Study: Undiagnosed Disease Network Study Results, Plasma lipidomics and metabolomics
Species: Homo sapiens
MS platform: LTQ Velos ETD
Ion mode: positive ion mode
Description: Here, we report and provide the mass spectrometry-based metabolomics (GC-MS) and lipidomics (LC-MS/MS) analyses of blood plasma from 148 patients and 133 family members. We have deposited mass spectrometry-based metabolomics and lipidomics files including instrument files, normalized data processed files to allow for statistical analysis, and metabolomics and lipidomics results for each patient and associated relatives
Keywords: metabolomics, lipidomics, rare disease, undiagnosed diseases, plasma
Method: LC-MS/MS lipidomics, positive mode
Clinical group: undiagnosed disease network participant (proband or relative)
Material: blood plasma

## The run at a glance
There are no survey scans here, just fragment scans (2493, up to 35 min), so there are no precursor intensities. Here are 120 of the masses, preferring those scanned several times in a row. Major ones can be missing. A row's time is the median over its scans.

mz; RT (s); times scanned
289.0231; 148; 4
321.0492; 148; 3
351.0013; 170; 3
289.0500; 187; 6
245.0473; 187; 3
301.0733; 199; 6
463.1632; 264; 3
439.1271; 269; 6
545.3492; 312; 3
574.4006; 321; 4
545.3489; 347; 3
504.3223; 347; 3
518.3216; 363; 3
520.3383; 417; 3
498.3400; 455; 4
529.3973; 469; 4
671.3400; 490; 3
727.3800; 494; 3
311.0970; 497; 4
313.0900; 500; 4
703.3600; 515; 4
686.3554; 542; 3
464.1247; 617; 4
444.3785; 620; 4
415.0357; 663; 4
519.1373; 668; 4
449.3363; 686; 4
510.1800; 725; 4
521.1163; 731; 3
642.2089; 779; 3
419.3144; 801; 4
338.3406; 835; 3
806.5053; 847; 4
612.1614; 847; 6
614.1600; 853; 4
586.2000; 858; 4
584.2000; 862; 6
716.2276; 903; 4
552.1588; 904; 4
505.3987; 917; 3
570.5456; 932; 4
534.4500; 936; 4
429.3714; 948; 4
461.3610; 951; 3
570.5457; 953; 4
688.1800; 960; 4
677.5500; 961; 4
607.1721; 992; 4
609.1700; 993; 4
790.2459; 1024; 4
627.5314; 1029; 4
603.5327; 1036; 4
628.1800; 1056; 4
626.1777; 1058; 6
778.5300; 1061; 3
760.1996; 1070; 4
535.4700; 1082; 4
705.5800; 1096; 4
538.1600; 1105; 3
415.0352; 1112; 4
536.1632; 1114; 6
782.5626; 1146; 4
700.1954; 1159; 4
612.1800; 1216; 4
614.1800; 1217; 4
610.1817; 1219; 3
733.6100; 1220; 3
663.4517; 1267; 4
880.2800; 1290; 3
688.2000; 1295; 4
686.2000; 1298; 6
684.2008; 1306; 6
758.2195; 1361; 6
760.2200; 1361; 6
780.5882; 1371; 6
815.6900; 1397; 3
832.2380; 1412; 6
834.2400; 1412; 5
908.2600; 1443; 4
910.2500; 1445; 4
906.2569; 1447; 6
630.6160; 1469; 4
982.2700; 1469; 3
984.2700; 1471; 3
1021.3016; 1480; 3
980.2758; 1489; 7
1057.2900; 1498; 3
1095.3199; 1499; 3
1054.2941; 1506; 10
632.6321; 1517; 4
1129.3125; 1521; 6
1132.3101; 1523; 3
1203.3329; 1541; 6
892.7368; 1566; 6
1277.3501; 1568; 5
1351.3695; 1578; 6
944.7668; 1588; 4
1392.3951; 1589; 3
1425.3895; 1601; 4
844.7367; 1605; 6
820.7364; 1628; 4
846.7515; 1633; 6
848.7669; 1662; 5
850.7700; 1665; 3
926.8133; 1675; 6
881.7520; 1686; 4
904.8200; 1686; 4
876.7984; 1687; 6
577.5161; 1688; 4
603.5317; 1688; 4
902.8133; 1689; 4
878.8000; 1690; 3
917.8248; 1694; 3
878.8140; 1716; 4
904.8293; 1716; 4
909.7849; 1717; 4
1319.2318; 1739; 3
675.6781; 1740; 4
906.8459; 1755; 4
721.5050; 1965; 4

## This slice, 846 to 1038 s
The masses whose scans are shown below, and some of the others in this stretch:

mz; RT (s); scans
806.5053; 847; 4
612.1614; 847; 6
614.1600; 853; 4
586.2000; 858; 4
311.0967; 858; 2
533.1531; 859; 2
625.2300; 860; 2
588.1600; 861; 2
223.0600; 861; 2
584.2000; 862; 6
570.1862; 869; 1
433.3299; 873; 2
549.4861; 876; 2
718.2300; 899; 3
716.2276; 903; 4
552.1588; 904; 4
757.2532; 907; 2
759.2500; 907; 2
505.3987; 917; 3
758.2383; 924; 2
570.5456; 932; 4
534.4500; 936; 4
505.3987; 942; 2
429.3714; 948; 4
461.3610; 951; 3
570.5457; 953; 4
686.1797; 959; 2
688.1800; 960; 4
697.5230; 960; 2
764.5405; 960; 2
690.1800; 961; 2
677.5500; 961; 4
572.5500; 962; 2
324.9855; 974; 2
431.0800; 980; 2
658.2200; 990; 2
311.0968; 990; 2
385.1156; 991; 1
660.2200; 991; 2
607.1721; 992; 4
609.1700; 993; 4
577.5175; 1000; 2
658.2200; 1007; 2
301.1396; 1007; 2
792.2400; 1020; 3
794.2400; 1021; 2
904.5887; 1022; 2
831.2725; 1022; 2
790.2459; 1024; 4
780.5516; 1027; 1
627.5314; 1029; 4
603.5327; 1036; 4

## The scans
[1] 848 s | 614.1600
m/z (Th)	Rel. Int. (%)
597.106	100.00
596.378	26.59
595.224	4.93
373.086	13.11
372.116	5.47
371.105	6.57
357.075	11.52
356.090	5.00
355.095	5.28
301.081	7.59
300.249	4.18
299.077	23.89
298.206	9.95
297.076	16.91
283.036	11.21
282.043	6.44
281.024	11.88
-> Likely siloxane background ion. A better scan would help confirm this.

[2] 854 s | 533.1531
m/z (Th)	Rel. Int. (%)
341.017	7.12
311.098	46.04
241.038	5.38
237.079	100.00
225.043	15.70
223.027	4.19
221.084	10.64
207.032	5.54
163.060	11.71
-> Candidate ion formulas, none certain: C20H29N4O11S+ 0.25.

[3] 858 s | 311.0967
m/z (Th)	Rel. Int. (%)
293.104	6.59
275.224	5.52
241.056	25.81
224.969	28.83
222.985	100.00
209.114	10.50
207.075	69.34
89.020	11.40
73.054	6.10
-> Likely siloxane background ion. A better scan would help confirm this.

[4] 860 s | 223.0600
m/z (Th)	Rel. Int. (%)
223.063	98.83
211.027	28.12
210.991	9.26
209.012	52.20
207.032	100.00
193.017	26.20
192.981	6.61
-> Likely siloxane background ion.

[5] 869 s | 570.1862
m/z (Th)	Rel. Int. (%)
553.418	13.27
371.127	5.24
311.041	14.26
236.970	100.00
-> Candidate ion formulas, none certain: C26H33N3NaO8S+ 0.30.

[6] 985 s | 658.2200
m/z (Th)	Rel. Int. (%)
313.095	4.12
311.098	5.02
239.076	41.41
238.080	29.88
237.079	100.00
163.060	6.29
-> Candidate ion formulas, none certain: C24H41N3O16P+ 0.08.

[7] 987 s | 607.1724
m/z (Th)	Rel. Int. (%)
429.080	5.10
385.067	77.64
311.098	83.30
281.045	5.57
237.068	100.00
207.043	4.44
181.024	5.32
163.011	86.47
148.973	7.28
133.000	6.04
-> Candidate ion formulas, none certain: C31H31N2O9S+ 0.10.

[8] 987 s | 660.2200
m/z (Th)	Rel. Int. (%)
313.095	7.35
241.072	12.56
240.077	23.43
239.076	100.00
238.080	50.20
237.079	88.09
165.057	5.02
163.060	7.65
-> Candidate ion formulas, none certain: C31H38N3O11S+ 0.15.

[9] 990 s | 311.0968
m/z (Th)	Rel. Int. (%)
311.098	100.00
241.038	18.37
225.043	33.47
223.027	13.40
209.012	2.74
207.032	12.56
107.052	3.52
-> Likely siloxane background ion.

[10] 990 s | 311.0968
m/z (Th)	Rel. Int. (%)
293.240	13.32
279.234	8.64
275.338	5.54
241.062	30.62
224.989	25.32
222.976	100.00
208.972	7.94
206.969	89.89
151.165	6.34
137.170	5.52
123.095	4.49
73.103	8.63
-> Likely siloxane background ion. A better scan would help confirm this.

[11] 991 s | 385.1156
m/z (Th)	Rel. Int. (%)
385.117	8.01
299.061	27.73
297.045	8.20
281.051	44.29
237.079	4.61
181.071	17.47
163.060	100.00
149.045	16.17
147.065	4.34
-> Fragments with one fitting formula: 163.060 C6H11O5+, 149.045 C5H9O5+.

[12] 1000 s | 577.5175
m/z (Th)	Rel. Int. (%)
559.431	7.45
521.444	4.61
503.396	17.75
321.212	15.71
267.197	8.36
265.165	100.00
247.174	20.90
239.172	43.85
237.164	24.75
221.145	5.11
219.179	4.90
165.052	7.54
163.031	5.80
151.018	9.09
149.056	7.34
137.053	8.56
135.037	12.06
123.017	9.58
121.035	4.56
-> Composition C37H69O4+; not identified further. A better scan would help confirm this. Some main peaks are unassigned, so the spectrum may be mixed.

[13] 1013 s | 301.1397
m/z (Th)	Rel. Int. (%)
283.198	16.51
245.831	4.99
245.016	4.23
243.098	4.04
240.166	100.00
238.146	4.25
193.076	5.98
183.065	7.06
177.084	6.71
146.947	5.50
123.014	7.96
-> Tentative composition C16H22NaO4+. Another ion of the same compound would help confirm this.

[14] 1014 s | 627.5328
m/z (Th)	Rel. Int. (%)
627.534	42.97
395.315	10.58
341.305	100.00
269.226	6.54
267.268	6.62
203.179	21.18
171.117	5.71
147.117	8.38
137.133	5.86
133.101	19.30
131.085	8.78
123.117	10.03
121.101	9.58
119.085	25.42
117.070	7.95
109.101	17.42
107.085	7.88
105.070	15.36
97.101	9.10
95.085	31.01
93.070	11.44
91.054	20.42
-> Tentative composition C41H71O4+.
Annotated peaks: 91.054: C7H7+; 93.070: C7H9+; 95.085: C7H11+; 97.101: C7H13+; 105.070: C8H9+; 107.085: C8H11+; 109.101: C8H13+; 117.070: C9H9+; 119.085: C9H11+; 121.101: C9H13+; 123.117: C9H15+; 131.085: C10H11+; 133.101: C10H13+; 137.133: C10H17+; 147.117: C11H15+; 171.117: C13H15+; 203.179: C15H23+; 267.268: C18H35O+; 269.226: C20H29+; 341.305: C21H41O3+; 395.315: C24H43O4+; 627.534: C41H71O4+ precursor

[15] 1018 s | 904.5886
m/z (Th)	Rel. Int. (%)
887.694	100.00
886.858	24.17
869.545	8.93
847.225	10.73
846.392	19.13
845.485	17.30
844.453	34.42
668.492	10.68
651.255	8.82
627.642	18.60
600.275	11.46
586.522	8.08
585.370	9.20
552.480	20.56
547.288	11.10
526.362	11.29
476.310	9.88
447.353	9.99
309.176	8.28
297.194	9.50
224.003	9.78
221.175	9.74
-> Tentative composition C47H87NO13P+. A better scan would help confirm this. Some main peaks are unassigned, so the spectrum may be mixed.

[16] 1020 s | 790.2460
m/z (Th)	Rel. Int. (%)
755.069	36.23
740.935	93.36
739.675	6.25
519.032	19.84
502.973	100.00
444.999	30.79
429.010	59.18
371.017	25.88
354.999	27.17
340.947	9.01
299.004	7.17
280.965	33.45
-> Likely siloxane background ion. A better scan would help confirm this.

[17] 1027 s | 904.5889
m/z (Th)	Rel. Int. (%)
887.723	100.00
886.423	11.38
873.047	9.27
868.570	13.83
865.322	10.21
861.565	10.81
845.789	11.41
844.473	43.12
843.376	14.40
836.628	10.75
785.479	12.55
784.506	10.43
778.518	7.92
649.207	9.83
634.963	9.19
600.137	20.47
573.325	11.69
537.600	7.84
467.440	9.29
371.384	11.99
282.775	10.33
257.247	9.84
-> Tentative composition C47H87NO13P+. Some main peaks are unassigned, so the spectrum may be mixed.

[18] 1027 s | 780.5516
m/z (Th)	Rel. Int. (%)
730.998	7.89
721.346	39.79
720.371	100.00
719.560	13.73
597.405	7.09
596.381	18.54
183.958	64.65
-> Tentative composition C44H79NO8P+. Some main peaks are unassigned, so the spectrum may be mixed.

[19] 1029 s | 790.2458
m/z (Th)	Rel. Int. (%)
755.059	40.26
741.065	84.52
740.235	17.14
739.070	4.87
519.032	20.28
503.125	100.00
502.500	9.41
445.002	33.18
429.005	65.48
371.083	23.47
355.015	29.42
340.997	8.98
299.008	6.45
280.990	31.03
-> Likely siloxane background ion. A better scan would help confirm this.

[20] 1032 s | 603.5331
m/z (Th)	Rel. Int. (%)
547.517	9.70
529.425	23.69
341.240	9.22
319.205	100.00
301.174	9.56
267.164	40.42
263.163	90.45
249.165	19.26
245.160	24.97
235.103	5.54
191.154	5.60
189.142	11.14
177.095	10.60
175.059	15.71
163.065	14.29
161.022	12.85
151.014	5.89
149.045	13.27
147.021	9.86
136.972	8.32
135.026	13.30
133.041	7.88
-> Composition C39H71O4+; not identified further. A better scan would help confirm this.

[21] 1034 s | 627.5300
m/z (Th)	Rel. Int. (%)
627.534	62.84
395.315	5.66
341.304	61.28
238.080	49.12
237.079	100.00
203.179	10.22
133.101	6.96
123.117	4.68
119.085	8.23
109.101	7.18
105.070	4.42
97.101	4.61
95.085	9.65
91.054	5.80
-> Tentative composition C41H71O4+.

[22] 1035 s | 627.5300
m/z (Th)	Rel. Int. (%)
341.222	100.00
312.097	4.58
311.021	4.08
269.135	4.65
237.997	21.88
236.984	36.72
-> Tentative composition C41H71O4+. A better scan would help confirm this. Some main peaks are unassigned, so the spectrum may be mixed.

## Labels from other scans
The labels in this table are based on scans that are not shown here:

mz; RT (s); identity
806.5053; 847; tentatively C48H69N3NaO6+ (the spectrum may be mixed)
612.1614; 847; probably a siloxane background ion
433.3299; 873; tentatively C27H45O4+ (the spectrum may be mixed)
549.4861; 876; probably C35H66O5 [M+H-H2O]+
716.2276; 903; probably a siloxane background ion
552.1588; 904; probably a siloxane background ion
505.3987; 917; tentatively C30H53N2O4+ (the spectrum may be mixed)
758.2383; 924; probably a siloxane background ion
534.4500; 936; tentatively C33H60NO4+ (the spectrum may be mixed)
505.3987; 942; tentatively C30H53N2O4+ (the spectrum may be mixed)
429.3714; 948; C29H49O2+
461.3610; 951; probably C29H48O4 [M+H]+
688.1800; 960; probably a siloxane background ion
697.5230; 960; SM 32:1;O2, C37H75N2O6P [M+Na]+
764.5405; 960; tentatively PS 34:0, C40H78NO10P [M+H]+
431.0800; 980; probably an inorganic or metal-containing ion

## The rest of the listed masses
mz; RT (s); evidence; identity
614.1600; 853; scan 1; probably a siloxane background ion
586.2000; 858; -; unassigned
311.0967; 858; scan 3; probably a siloxane background ion
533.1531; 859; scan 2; unassigned
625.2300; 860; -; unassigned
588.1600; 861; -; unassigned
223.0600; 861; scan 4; probably a siloxane background ion
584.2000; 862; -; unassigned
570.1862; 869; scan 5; unassigned
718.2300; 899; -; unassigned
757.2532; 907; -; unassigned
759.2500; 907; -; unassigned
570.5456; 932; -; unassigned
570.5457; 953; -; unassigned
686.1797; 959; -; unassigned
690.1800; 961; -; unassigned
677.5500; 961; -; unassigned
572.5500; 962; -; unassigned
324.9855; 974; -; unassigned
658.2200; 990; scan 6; unassigned
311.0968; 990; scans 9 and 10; probably a siloxane background ion
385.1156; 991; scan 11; unassigned
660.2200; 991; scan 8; unassigned
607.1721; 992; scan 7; unassigned
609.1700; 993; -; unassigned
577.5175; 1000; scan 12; probably C37H69O4+ (the spectrum may be mixed)
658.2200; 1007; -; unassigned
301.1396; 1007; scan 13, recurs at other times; tentatively C16H22NaO4+ (perhaps background, or a peak's tail)
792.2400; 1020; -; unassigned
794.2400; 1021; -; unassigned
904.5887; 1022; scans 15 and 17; tentatively C47H87NO13P+ (the spectrum may be mixed)
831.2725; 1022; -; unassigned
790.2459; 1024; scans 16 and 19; probably a siloxane background ion
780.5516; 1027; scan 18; tentatively C44H79NO8P+ (the spectrum may be mixed)
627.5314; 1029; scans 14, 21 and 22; tentatively C41H71O4+
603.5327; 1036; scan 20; probably C39H71O4+